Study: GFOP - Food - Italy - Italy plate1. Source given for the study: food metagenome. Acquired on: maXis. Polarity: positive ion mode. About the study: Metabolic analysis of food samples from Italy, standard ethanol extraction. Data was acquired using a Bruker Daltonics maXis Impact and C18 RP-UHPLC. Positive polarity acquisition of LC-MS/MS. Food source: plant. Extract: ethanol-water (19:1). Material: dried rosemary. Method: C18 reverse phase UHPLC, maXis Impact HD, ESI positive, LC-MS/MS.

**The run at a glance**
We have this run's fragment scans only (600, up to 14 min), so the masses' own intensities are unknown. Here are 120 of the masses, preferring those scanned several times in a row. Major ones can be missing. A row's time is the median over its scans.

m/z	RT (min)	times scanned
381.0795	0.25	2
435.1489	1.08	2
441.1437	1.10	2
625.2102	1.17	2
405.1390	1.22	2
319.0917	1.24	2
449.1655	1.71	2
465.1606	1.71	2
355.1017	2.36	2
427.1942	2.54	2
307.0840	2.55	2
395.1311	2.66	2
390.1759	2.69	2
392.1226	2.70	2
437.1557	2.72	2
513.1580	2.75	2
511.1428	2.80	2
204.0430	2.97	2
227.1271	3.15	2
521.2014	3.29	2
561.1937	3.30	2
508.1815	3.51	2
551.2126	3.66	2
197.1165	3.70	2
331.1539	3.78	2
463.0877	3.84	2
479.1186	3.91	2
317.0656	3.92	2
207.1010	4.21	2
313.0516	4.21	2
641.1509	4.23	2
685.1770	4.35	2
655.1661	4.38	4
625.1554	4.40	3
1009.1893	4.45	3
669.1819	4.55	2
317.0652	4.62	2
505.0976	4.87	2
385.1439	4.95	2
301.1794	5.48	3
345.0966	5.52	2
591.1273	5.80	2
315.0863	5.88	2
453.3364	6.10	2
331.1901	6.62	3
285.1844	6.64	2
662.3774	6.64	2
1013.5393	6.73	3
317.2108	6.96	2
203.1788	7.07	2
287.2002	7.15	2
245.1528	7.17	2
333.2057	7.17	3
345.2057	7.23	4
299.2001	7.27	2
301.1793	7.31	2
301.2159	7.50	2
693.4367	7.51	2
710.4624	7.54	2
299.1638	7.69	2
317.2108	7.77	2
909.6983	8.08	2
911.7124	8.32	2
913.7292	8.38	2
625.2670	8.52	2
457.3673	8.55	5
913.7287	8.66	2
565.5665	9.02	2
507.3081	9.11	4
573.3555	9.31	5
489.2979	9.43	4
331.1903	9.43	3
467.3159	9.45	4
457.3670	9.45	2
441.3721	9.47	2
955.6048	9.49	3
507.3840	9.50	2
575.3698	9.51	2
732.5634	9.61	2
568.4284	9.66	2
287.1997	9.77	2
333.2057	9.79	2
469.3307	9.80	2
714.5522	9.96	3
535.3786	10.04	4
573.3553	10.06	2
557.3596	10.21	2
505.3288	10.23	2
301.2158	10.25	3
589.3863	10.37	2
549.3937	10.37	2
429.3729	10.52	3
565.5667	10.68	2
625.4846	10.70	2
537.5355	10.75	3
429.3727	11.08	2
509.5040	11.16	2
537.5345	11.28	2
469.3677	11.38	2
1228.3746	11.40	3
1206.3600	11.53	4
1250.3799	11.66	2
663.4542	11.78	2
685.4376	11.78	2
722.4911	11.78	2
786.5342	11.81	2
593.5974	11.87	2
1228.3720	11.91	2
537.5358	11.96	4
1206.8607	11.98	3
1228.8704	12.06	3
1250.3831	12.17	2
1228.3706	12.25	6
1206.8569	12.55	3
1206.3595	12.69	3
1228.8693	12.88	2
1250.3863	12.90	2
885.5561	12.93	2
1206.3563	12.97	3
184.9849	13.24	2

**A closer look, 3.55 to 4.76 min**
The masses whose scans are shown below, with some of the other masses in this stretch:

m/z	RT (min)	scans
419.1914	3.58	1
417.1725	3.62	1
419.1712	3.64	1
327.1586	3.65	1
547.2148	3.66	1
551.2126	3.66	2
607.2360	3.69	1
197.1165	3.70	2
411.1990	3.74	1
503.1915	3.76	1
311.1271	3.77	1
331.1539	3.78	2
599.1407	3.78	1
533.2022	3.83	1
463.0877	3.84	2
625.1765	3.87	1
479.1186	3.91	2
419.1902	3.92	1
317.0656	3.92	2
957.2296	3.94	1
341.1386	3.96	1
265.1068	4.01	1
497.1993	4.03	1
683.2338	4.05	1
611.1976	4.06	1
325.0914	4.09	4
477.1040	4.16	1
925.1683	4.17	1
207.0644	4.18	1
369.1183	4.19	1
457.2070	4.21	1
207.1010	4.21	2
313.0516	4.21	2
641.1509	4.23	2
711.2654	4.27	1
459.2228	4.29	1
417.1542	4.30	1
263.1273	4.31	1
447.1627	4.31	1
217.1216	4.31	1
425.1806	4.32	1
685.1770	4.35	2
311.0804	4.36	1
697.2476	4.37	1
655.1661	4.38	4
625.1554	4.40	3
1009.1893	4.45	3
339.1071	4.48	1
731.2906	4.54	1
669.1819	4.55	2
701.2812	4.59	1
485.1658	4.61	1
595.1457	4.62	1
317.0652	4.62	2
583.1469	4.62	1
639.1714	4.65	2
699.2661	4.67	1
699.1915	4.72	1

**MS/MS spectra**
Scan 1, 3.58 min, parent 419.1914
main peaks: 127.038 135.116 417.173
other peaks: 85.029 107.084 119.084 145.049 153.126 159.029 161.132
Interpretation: Best ion formula, uncertain: C19H31O10+. (p = 0.71).
Assigned peaks: m/z 85.029 C4H5O2+; m/z 119.084 C9H11+; m/z 127.038 C6H7O3+; m/z 135.116 C10H15+; m/z 145.049 C6H9O4+; m/z 153.126 C10H17O+; m/z 161.132 C12H17+

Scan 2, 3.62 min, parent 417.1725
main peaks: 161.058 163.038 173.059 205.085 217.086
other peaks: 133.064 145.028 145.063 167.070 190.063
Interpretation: Formula: undetermined. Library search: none.

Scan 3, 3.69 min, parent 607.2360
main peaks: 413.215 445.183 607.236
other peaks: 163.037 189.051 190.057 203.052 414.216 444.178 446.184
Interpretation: Best ion formula, uncertain: C28H40NaO13+. (p = 0.56).
Structure candidates for C28H40O13 [M+Na]+, most likely first: COc1cc(CC(CO)C(COC2OC(CO)C(O)C(O)C2O)Cc2cc(OC)c(O)c(OC)c2)cc(OC)c1O 0.29; COc1cc(CC(CO)C(CO)Cc2cc(OC)c(OC3OC(CO)C(O)C(O)C3O)c(OC)c2)cc(OC)c1O 0.10; other 0.61
Assigned peaks: m/z 163.037 C9H7O3+; m/z 189.051 C9H10NaO3+; m/z 203.052 C6H12NaO6+; m/z 607.236 C28H40NaO13+ (precursor)

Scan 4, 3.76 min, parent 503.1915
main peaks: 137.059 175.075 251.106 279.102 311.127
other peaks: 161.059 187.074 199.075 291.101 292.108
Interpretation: [M+H-H2O]+, C26H32O11, COc1cc(C2Oc3c(OC)cc(C=CCO)cc3C2CO)ccc1OC1OC(CO)C(O)C(O)C1O, Dehydrodiconiferyl alcohol 4-O-beta-D-glucopyranoside [level 2] No standard was run, so an isomer is possible. Class: Phenylpropanoids and polyketides > 2-arylbenzofuran flavonoids.
Assigned peaks: m/z 137.059 C8H9O2+; m/z 161.059 C10H9O2+; m/z 175.075 C11H11O2+; m/z 187.074 C12H11O2+; m/z 199.075 C13H11O2+; m/z 251.106 C17H15O2+; m/z 279.102 C18H15O3+; m/z 291.101 C19H15O3+; m/z 292.108 C19H16O3+•; m/z 311.127 C19H19O4+ (C7H12O6 lost)

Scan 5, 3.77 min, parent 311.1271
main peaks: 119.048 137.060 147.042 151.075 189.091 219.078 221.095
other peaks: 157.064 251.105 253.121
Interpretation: Precursor loses C2H4O2 to 251.105. Fragments with one fitting formula: 151.075 C9H11O2+, 137.060 C8H9O2+. Formula: undetermined. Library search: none.

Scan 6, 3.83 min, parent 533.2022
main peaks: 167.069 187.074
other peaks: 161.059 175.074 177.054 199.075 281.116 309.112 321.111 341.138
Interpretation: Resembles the [M+H-H2O]+ spectrum of Dehydrodiconiferyl alcohol 4-O-beta-D-glucopyranoside (COc1cc(C2Oc3c(OC)cc(C=CCO)cc3C2CO)ccc1OC1OC(CO)C(O)C(O)C1O, m/z 503.1912); the precursor differs by +CH2O. That gives C27H33O11+. The formula is firmer than the structure.
Assigned peaks: m/z 161.059 C10H9O2+; m/z 167.069 C9H11O3+; m/z 175.074 C11H11O2+; m/z 187.074 C12H11O2+; m/z 199.075 C13H11O2+; m/z 281.116 C18H17O3+; m/z 309.112 C19H17O4+; m/z 321.111 C20H17O4+; m/z 341.138 C20H21O5+ (C7H12O6 lost)

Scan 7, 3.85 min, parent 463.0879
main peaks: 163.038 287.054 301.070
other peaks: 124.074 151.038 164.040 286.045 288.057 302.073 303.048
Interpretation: Precursor loses C6H8O6 to 287.054. Formula: undetermined. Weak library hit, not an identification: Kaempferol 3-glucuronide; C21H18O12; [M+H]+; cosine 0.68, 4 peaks.

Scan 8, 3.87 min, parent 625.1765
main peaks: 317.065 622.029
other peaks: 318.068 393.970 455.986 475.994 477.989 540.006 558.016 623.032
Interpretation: Ion formula C28H33O16+; adduct and structure open. Much of the strong signal is not assigned to this ion.

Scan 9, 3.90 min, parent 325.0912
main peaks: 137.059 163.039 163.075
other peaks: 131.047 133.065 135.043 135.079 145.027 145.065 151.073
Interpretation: Best ion formula, uncertain: C15H17O8+. (p = 0.67).
Assigned peaks: m/z 133.065 C9H9O+ (C6H8O7 lost); m/z 135.043 C8H7O2+ (C7H10O6 lost); m/z 135.079 C9H11O+ (C6H6O7 lost); m/z 137.059 C8H9O2+ (C7H8O6 lost); m/z 145.027 C9H5O2+ (C6H12O6 lost); m/z 145.065 C10H9O+ (C5H8O7 lost); m/z 163.039 C9H7O3+ (C6H10O5 lost); m/z 163.075 C10H11O2+ (C5H6O6 lost)

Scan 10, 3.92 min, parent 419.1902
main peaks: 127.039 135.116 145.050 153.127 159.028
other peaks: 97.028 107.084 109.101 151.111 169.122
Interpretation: Likely formula C19H30O10 ([M+H]+, ion C19H31O10+). (p = 0.73).
Structure candidates for C19H30O10 [M+H]+, most likely first: CC(C)C1=CC(OC2OC(COC(=O)CC(=O)O)C(O)C(O)C2O)C(C)(O)CC1 0.13; CC(C)C1=C(OC2OC(COC(=O)CC(=O)O)C(O)C(O)C2O)CC(C)(O)CC1 0.05; other 0.82
Assigned peaks: m/z 97.028 C5H5O2+; m/z 107.084 C8H11+; m/z 109.101 C8H13+; m/z 127.039 C6H7O3+; m/z 135.116 C10H15+; m/z 145.050 C6H9O4+; m/z 151.111 C10H15O+; m/z 153.127 C10H17O+; m/z 159.028 C6H7O5+; m/z 169.122 C10H17O2+

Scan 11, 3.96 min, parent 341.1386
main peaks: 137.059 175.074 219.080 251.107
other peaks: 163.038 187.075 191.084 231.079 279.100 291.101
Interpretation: Ion formula C20H21O5+; adduct and structure open. (p = 1.00).
Structure candidates for C20H22O6 [M+H-H2O]+, most likely first: Dehydrodiconiferyl alcohol, COc1cc(C2Oc3c(OC)cc(C=CCO)cc3C2CO)ccc1O 0.09; COc1cc(C2Oc3cc(C=CCO)cc(OC)c3C2CO)ccc1O 0.03; other 0.88
Assigned peaks: m/z 137.059 C8H9O2+; m/z 163.038 C9H7O3+ (C11H14O2 lost); m/z 175.074 C11H11O2+ (C9H10O3 lost); m/z 187.075 C12H11O2+ (C8H10O3 lost); m/z 191.084 C15H11+ (C5H10O5 lost); m/z 219.080 C16H11O+ (C4H10O4 lost); m/z 231.079 C17H11O+; m/z 279.100 C18H15O3+ (C2H6O2 lost); m/z 291.101 C19H15O3+

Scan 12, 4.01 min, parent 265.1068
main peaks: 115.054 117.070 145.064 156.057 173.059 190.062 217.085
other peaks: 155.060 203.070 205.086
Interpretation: Ion formula C14H17O5+; adduct and structure open. (p = 0.97).
Assigned peaks: m/z 115.054 C9H7+ (C5H10O5 lost); m/z 117.070 C9H9+ (C5H8O5 lost); m/z 145.064 C10H9O+ (C4H8O4 lost); m/z 156.057 C11H8O+•; m/z 173.059 C11H9O2+ (C3H8O3 lost); m/z 190.062 C11H10O3+•; m/z 203.070 C12H11O3+ (C2H6O2 lost); m/z 205.086 C12H13O3+ (C2H4O2 lost); m/z 217.085 C13H13O3+ (CH4O2 lost)

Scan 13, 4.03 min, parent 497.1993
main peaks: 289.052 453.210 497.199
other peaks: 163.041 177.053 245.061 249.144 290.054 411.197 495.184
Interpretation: Likely formula C22H34O11 ([M+Na]+, ion C22H34NaO11+). (p = 0.96).
Assigned peaks: m/z 177.053 C10H9O3+; m/z 245.061 C8H14NaO7+; m/z 249.144 C13H22NaO3+; m/z 289.052 C9H14NaO9+; m/z 411.197 C19H32NaO8+ (C3H2O3 lost); m/z 497.199 C22H34NaO11+ (precursor)

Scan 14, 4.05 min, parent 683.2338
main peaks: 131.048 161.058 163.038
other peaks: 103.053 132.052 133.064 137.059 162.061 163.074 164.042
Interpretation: Likely formula C35H38O14 ([M+H]+, ion C35H39O14+). (p = 0.73).
Assigned peaks: m/z 131.048 C9H7O+; m/z 133.064 C9H9O+; m/z 137.059 C8H9O2+; m/z 161.058 C10H9O2+; m/z 163.038 C9H7O3+; m/z 163.074 C10H11O2+

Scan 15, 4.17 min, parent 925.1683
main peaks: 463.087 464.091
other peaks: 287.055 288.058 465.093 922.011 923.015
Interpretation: Ion formula C42H37O24+; adduct and structure open. (p = 0.98).
Assigned peaks: m/z 287.055 C15H11O6+; m/z 463.087 C21H19O12+

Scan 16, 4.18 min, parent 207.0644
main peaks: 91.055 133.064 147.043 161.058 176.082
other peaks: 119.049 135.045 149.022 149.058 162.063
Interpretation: Ion formula C11H11O4+; adduct and structure open. (p = 0.99).
Assigned peaks: m/z 91.055 C7H7+ (C4H4O4 lost); m/z 119.049 C8H7O+ (C3H4O3 lost); m/z 133.064 C9H9O+ (C2H2O3 lost); m/z 147.043 C9H7O2+ (C2H4O2 lost); m/z 149.022 C8H5O3+ (C3H6O lost); m/z 149.058 C9H9O2+ (C2H2O2 lost); m/z 161.058 C10H9O2+ (CH2O2 lost)

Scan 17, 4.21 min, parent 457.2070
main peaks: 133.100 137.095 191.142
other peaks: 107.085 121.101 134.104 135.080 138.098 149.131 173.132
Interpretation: Likely formula C22H32O10 ([M+H]+, ion C22H33O10+). (p = 0.96). Class: Fatty Acyls.
Structure candidates for C22H32O10 [M+H]+, most likely first: CC1=CC(=O)CC(C)(C)C1C=CC(C)OC1OC(COC(=O)CC(=O)O)C(O)C(O)C1O (in silico) 0.21; other 0.79
Assigned peaks: m/z 107.085 C8H11+; m/z 121.101 C9H13+; m/z 133.100 C10H13+; m/z 135.080 C9H11O+; m/z 137.095 C9H13O+; m/z 149.131 C11H17+; m/z 173.132 C13H17+; m/z 191.142 C13H19O+

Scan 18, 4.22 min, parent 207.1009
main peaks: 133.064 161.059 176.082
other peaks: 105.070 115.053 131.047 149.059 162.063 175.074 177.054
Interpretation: Ion formula C12H15O3+; adduct and structure open. (p = 1.00).
Assigned peaks: m/z 105.070 C8H9+ (C4H6O3 lost); m/z 115.053 C9H7+ (C3H8O3 lost); m/z 133.064 C9H9O+ (C3H6O2 lost); m/z 149.059 C9H9O2+ (C3H6O lost); m/z 161.059 C10H9O2+ (C2H6O lost); m/z 175.074 C11H11O2+ (CH4O lost); m/z 176.082 C11H12O2+•; m/z 177.054 C10H9O3+ (C2H6 lost)

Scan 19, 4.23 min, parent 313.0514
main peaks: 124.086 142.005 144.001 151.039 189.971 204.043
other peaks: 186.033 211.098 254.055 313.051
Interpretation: [M+H]+ of C12H13ClN4O2S; best candidate, uncertain: Cc1cc(C)nc(NS(=O)(=O)c2ccc(N)c(Cl)c2)n1. (p = 0.63). Class: Benzene and substituted derivatives.
Structure candidates for C12H13ClN4O2S [M+H]+, most likely first: Cc1cc(C)nc(NS(=O)(=O)c2ccc(N)c(Cl)c2)n1 0.63; Cc1cc(C)nc(NS(=O)(=O)c2ccc(N)cc2Cl)n1 0.05; other 0.32
Assigned peaks: m/z 124.086 C6H10N3+ (C6H4ClNO2S lost); m/z 142.005 C6H5ClNO+ (C6H9N3OS lost); m/z 186.033 C6H8N3O2S+ (C6H6ClN lost); m/z 204.043 C11H9ClN2+•; m/z 211.098 C12H11N4+; m/z 254.055 C10H11ClN4O2+•; m/z 313.051 C12H14ClN4O2S+ (precursor)

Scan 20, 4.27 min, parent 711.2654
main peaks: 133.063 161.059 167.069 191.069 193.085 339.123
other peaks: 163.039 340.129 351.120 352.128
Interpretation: Best ion formula, uncertain: C37H43O14+. (p = 0.88).
Assigned peaks: m/z 133.063 C9H9O+; m/z 161.059 C10H9O2+; m/z 163.039 C9H7O3+; m/z 167.069 C9H11O3+; m/z 191.069 C11H11O3+; m/z 193.085 C11H13O3+; m/z 340.129 C20H20O5+•; m/z 351.120 C21H19O5+; m/z 352.128 C21H20O5+•

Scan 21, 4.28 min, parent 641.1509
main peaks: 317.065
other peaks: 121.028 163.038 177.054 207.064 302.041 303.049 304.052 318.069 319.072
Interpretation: Likely formula C31H29O15 ([M]+, ion C31H29O15+). (p = 0.85). Class: Flavonoids.
Structure candidates for C31H29O15 [M]+, most likely first: COc1cc(-c2[o+]c3cc(O)cc(O)c3cc2OC2OC(COC(=O)C=Cc3ccc(O)c(O)c3)C(O)C(O)C2O)cc(O)c1O 0.46; other 0.54
Assigned peaks: m/z 163.038 C9H7O3+; m/z 303.049 C15H11O7+; m/z 317.065 C16H13O7+

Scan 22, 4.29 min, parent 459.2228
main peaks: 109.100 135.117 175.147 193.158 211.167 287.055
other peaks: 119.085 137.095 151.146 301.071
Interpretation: Likely formula C22H34O10 ([M+H]+, ion C22H35O10+). (p = 0.87).
Structure candidates for C22H34O10 [M+H]+, most likely first: CC1=CC(=O)CC(C)(C)C1CCC(C)OC1OC(COC(=O)CC(=O)O)C(O)C(O)C1O 0.47; other 0.53
Assigned peaks: m/z 109.100 C8H13+; m/z 119.085 C9H11+; m/z 135.117 C10H15+; m/z 137.095 C9H13O+; m/z 175.147 C13H19+; m/z 193.158 C13H21O+; m/z 211.167 C13H23O2+

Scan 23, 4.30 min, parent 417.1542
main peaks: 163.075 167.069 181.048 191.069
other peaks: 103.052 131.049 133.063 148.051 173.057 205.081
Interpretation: Best ion formula, uncertain: C22H25O8+. (p = 0.84).
Assigned peaks: m/z 131.049 C9H7O+; m/z 148.051 C9H8O2+•; m/z 163.075 C10H11O2+; m/z 167.069 C9H11O3+; m/z 181.048 C9H9O4+; m/z 191.069 C11H11O3+

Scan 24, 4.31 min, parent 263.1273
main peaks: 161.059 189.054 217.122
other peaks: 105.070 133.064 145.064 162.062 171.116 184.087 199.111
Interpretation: Likely formula C15H18O4 ([M+H]+, ion C15H19O4+). (p = 0.94).
Assigned peaks: m/z 105.070 C8H9+ (C7H10O4 lost); m/z 133.064 C9H9O+ (C6H10O3 lost); m/z 145.064 C10H9O+ (C5H10O3 lost); m/z 161.059 C10H9O2+ (C5H10O2 lost); m/z 171.116 C13H15+ (C2H4O4 lost); m/z 189.054 C11H9O3+ (C4H10O lost); m/z 199.111 C14H15O+ (CH2O2 + H2O lost); m/z 217.122 C14H17O2+ (CH2O2 lost)

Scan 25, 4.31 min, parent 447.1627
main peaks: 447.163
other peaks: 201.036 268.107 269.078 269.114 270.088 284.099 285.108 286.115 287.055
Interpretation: Likely formula C21H28O9 ([M+Na]+, ion C21H28NaO9+). (p = 0.83).
Assigned peaks: m/z 201.036 C6H10NaO6+; m/z 268.107 C15H17NaO3+•; m/z 269.078 C14H14NaO4+ (C7H14O5 lost); m/z 269.114 C15H18NaO3+ (C6H10O6 lost); m/z 285.108 C15H18NaO4+ (C6H10O5 lost); m/z 447.163 C21H28NaO9+ (precursor)

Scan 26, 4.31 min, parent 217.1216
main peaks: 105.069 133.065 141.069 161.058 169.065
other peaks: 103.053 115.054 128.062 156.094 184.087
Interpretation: Ion formula C14H17O2+; adduct and structure open. (p = 0.99).
Assigned peaks: m/z 103.053 C8H7+ (C6H10O2 lost); m/z 105.069 C8H9+ (C6H8O2 lost); m/z 115.054 C9H7+ (C5H10O2 lost); m/z 128.062 C10H8+•; m/z 133.065 C9H9O+ (C5H8O lost); m/z 141.069 C11H9+ (C3H8O2 lost); m/z 161.058 C10H9O2+ (C4H8 lost); m/z 169.065 C12H9O+; m/z 184.087 C13H12O+•

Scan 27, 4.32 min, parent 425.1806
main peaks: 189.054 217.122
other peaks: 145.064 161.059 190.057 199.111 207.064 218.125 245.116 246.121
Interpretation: Comes out with scan 25, and together they fit one molecule, C21H28O9, as [M+Na]+ there and [M+H]+ here. That would make the ion C21H29O9+.
Assigned peaks: m/z 145.064 C10H9O+; m/z 161.059 C10H9O2+; m/z 189.054 C11H9O3+; m/z 207.064 C11H11O4+; m/z 217.122 C14H17O2+; m/z 245.116 C15H17O3+ (C6H12O6 lost)

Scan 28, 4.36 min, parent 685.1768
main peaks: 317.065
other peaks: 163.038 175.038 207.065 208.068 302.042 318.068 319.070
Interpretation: Ion formula C33H33O16+; adduct and structure open. (p = 0.98). Class: Flavonoids.
Assigned peaks: m/z 163.038 C9H7O3+; m/z 207.065 C11H11O4+; m/z 317.065 C16H13O7+

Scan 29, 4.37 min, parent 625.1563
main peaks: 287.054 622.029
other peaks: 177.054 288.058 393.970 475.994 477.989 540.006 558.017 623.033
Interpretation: Best ion formula, uncertain: C31H29O14+. A better scan would help confirm this. Much of the strong signal is not assigned to this ion.

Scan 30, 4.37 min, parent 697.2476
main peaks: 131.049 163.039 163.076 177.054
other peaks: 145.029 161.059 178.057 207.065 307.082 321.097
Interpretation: Ion formula C36H41O14+; adduct and structure open. (p = 0.99).
Assigned peaks: m/z 131.049 C9H7O+; m/z 161.059 C10H9O2+; m/z 163.039 C9H7O3+; m/z 177.054 C10H9O3+; m/z 207.065 C11H11O4+; m/z 321.097 C16H17O7+

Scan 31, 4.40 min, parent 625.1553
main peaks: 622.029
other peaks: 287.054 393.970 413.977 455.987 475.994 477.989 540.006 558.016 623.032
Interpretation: Ion formula C31H29O14+; adduct and structure open. A better scan would help confirm this. Much of the strong signal is not assigned to this ion.

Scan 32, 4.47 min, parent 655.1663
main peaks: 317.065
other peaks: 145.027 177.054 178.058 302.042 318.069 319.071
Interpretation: Ion formula C32H31O15+; adduct and structure open. (p = 1.00). Class: Flavonoids.
Assigned peaks: m/z 177.054 C10H9O3+; m/z 317.065 C16H13O7+

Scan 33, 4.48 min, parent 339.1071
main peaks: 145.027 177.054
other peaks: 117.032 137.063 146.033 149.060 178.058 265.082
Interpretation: Ion formula C16H19O8+; adduct and structure open. (p = 0.99). Class: Cinnamic acids and derivatives.
Assigned peaks: m/z 117.032 C8H5O+; m/z 145.027 C9H5O2+ (C7H14O6 lost); m/z 149.060 C9H9O2+ (C7H10O6 lost); m/z 177.054 C10H9O3+ (C6H10O5 lost)

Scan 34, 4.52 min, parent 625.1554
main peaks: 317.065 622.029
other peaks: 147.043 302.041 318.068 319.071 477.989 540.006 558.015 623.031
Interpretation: [M]+ of C31H29O14; a weak lead is Petunidin 3-(6''-p-coumarylglucoside), COc1cc(-c2[o+]c3cc(O)cc(O)c3cc2OC2OC(COC(=O)C=Cc3ccc(O)cc3)C(O)C(O)C2O)cc(O)c1O or something close to it. (p = 0.50). Class: Flavonoids.
Structure candidates for C31H29O14 [M]+, most likely first: Petunidin 3-(6''-p-coumarylglucoside), COc1cc(-c2[o+]c3cc(O)cc(O)c3cc2OC2OC(COC(=O)C=Cc3ccc(O)cc3)C(O)C(O)C2O)cc(O)c1O 0.30; other 0.70
Assigned peaks: m/z 147.043 C9H7O2+; m/z 317.065 C16H13O7+

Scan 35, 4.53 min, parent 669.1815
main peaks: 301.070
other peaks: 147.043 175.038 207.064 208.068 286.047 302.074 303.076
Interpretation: Ion formula C33H33O15+; adduct and structure open. (p = 0.99). Class: Flavonoids.
Assigned peaks: m/z 207.064 C11H11O4+; m/z 301.070 C16H13O6+

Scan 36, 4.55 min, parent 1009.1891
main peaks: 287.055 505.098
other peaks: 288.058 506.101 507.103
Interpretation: Ion formula C46H41O26+; adduct and structure open. (p = 0.95). Class: Flavonoids.
Assigned peaks: m/z 287.055 C15H11O6+

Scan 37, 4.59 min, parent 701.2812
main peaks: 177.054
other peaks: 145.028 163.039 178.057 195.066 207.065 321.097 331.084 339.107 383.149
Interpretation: Ion formula C36H45O14+; adduct and structure open. (p = 0.99). Class: Lignan glycosides.
Assigned peaks: m/z 145.028 C9H5O2+; m/z 163.039 C9H7O3+; m/z 177.054 C10H9O3+; m/z 207.065 C11H11O4+; m/z 321.097 C16H17O7+; m/z 339.107 C16H19O8+

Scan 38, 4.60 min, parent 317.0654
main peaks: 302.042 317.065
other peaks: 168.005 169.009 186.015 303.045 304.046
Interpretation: Ion formula C16H13O7+; adduct and structure open. (p = 1.00). Class: Flavonoids.
Assigned peaks: m/z 168.005 C7H4O5+•; m/z 302.042 C15H10O7+•; m/z 317.065 C16H13O7+ (precursor)

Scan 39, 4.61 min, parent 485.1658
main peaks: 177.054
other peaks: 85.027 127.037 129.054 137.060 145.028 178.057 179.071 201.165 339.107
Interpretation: Ion formula C22H29O12+; adduct and structure open. (p = 0.99).
Assigned peaks: m/z 85.027 C4H5O2+; m/z 129.054 C6H9O3+; m/z 145.028 C9H5O2+; m/z 177.054 C10H9O3+; m/z 339.107 C16H19O8+ (C6H10O4 lost)

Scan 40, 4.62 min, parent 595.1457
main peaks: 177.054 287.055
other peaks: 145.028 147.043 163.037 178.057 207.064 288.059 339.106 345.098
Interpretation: Best ion formula, uncertain: C30H27O13+. (p = 0.69).
Structure candidates for C30H26O13 [M+H]+, most likely first: COc1cc(C=CC(=O)OCC2(O)COC(Oc3c(-c4ccc(O)cc4)oc4cc(O)cc(O)c4c3=O)C2O)ccc1O 0.13; other 0.87
Assigned peaks: m/z 145.028 C9H5O2+; m/z 147.043 C9H7O2+; m/z 177.054 C10H9O3+; m/z 207.064 C11H11O4+; m/z 287.055 C15H11O6+; m/z 339.106 C16H19O8+

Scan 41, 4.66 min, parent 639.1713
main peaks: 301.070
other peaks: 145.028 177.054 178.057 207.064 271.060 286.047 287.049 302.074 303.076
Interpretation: Ion formula C32H31O14+; adduct and structure open. (p = 0.99). Class: Flavonoids.
Assigned peaks: m/z 177.054 C10H9O3+; m/z 301.070 C16H13O6+

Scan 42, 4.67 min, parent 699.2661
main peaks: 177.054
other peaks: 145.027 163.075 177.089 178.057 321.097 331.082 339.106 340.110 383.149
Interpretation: Likely formula C36H42O14 ([M+H]+, ion C36H43O14+). (p = 0.96). Class: Lignan glycosides.
Structure candidates for C36H42O14 [M+H]+, most likely first: COc1cc(C=CC(=O)OCC2OC(OCC3C(Cc4ccc(O)c(OC)c4)COC3c3ccc(O)c(OC)c3)C(O)C(O)C2O)ccc1O 0.10; COc1cc(C=CC(=O)OCC2OC(OCC3C(CO)Cc4cc(OC)c(O)cc4C3c3ccc(O)c(OC)c3)C(O)C(O)C2O)ccc1O (in silico) 0.07; COc1cc(C=CC(=O)OCC2OC(Oc3ccc(CC4COC(c5ccc(O)c(OC)c5)C4CO)cc3OC)C(O)C(O)C2O)ccc1O 0.05; other 0.78
Assigned peaks: m/z 145.027 C9H5O2+; m/z 177.054 C10H9O3+; m/z 321.097 C16H17O7+; m/z 339.106 C16H19O8+

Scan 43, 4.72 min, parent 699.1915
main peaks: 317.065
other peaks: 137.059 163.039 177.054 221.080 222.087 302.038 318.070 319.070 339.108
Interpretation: Ion formula C34H35O16+; adduct and structure open. (p = 0.95). Class: Flavonoids.
Assigned peaks: m/z 177.054 C10H9O3+; m/z 221.080 C12H13O4+; m/z 317.065 C16H13O7+

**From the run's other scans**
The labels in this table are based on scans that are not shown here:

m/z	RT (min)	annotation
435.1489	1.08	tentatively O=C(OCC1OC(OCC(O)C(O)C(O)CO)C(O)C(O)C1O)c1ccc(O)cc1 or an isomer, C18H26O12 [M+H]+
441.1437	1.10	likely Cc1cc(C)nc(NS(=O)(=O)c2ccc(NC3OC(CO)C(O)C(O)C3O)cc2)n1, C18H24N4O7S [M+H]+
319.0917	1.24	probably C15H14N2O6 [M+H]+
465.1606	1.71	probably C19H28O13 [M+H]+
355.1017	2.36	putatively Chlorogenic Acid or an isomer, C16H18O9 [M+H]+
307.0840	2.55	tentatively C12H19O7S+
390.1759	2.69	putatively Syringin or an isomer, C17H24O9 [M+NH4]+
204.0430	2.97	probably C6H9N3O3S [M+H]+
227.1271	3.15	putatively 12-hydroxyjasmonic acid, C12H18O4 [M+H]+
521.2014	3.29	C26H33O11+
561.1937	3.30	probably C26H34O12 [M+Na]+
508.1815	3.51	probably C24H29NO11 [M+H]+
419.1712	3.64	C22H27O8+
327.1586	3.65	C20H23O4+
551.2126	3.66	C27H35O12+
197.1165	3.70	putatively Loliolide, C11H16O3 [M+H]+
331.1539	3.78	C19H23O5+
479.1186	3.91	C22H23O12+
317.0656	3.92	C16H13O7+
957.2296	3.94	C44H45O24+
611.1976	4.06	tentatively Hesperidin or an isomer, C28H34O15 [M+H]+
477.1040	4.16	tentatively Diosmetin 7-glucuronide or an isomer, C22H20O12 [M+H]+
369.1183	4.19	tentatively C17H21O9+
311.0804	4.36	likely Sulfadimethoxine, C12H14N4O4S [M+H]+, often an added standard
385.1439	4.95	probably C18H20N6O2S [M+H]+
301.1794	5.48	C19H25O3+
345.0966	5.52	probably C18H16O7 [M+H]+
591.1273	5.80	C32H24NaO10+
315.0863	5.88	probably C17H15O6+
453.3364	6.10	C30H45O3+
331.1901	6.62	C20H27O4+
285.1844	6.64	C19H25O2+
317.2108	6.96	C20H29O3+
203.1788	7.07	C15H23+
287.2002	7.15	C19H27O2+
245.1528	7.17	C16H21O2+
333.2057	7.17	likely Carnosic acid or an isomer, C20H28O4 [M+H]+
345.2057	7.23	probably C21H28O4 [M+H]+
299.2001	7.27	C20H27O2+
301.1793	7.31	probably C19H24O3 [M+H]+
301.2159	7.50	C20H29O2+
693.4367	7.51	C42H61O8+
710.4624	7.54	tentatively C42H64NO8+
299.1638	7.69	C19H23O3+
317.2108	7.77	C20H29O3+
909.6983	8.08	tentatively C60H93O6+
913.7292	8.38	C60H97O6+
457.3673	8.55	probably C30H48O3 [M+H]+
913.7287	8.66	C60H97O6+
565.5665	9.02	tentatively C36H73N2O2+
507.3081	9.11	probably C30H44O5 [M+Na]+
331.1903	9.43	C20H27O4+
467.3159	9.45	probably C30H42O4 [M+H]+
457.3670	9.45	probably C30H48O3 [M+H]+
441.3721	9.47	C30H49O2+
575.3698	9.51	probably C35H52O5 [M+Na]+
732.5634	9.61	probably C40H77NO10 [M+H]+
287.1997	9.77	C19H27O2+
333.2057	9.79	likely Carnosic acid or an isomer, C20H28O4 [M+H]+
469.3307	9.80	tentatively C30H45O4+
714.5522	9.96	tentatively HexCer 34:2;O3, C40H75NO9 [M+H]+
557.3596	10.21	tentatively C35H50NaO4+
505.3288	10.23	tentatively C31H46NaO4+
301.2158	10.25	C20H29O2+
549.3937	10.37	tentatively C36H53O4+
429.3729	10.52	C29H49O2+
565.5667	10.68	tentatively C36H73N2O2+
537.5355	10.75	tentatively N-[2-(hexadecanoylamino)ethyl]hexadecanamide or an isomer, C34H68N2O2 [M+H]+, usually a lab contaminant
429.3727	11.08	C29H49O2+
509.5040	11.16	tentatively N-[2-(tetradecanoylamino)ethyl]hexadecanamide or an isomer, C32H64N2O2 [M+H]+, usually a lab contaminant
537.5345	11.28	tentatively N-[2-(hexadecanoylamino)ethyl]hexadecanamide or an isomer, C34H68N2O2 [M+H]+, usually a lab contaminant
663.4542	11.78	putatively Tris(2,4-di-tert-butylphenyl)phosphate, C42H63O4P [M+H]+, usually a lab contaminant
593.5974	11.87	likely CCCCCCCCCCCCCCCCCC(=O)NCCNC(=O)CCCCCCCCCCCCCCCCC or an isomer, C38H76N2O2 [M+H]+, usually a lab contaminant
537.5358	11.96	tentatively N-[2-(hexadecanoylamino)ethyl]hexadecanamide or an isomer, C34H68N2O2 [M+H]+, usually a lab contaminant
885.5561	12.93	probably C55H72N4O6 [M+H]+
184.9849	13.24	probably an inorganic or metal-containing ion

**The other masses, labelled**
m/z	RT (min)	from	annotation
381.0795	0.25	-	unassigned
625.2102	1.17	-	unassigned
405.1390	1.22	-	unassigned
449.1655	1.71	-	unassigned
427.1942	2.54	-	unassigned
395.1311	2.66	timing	probably [M+Na]+ of the molecule that gives 390.1759 (putatively Syringin or an isomer)
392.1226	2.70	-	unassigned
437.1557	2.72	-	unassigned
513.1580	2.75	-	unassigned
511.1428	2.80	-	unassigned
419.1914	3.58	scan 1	tentatively C19H31O10+
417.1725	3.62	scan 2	unassigned
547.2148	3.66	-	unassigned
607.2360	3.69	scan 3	tentatively C28H40NaO13+
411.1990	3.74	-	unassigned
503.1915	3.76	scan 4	putatively Dehydrodiconiferyl alcohol 4-O-beta-D-glucopyranoside or an isomer, C26H32O11 [M+H-H2O]+
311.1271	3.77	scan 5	unassigned
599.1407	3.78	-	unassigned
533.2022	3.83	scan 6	C27H33O11+
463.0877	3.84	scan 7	unassigned
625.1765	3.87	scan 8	probably C28H33O16+ (the spectrum may be mixed)
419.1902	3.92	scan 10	probably C19H30O10 [M+H]+
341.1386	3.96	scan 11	C20H21O5+
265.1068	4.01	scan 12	C14H17O5+
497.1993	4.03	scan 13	probably C22H34O11 [M+Na]+
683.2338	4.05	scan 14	probably C35H38O14 [M+H]+
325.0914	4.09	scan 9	tentatively C15H17O8+
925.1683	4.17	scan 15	C42H37O24+
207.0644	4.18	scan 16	C11H11O4+
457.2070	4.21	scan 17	probably C22H32O10 [M+H]+
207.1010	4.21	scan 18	C12H15O3+
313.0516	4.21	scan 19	tentatively Cc1cc(C)nc(NS(=O)(=O)c2ccc(N)c(Cl)c2)n1, C12H13ClN4O2S [M+H]+, often an added standard
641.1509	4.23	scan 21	probably C31H29O15 [M]+
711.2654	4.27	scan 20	tentatively C37H43O14+
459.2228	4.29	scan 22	probably C22H34O10 [M+H]+
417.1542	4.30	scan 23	tentatively C22H25O8+
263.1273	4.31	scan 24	probably C15H18O4 [M+H]+
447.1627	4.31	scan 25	probably C21H28O9 [M+Na]+
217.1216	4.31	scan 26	C14H17O2+
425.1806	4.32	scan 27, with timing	probably [M+H]+ of the molecule that gives 447.1627 (C21H28O9)
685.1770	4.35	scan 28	C33H33O16+
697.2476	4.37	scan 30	C36H41O14+
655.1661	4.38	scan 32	C32H31O15+
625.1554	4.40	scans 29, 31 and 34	tentatively Petunidin 3-(6''-p-coumarylglucoside) or an isomer, C31H29O14 [M]+
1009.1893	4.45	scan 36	C46H41O26+
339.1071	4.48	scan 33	C16H19O8+
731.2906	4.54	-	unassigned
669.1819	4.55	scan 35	C33H33O15+
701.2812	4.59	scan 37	C36H45O14+
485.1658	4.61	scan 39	C22H29O12+
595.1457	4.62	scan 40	tentatively C30H27O13+
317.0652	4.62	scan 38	C16H13O7+
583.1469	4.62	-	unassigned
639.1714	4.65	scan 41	C32H31O14+
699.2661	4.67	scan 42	probably C36H42O14 [M+H]+
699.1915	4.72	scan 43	C34H35O16+
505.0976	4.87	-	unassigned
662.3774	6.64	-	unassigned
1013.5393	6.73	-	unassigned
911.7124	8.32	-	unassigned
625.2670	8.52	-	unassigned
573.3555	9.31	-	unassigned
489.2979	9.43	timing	probably [M+Na]+ of the molecule that gives 467.3159 (C30H42O4)
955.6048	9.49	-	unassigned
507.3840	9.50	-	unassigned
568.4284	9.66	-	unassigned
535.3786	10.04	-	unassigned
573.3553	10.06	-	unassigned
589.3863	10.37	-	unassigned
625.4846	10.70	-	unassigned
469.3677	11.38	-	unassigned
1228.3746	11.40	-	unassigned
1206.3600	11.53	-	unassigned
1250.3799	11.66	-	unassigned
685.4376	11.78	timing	probably [M+Na]+ of the molecule that gives 663.4542 (putatively Tris(2,4-di-tert-butylphenyl)phosphate), usually a lab contaminant
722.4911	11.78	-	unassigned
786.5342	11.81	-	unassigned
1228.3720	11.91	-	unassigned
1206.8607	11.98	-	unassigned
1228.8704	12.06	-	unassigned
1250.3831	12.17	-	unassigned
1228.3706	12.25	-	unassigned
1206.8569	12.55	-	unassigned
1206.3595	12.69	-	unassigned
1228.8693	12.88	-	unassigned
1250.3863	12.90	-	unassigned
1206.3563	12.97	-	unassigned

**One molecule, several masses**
- At 2.69 min, 2 masses probably come from one molecule, putatively Syringin or an isomer (C17H24O9): 390.1759 [M+NH4]+ and 395.1311 [M+Na]+.
- At 4.31 min, 2 masses probably come from one molecule, C21H28O9: 447.1627 [M+Na]+ and 425.1806 [M+H]+.
- At 9.45 min, 2 masses probably come from one molecule, C30H42O4: 467.3159 [M+H]+ and 489.2979 [M+Na]+.
- At 11.78 min, 2 masses probably come from one molecule, putatively Tris(2,4-di-tert-butylphenyl)phosphate (C42H63O4P), usually a lab contaminant: 663.4542 [M+H]+ and 685.4376 [M+Na]+.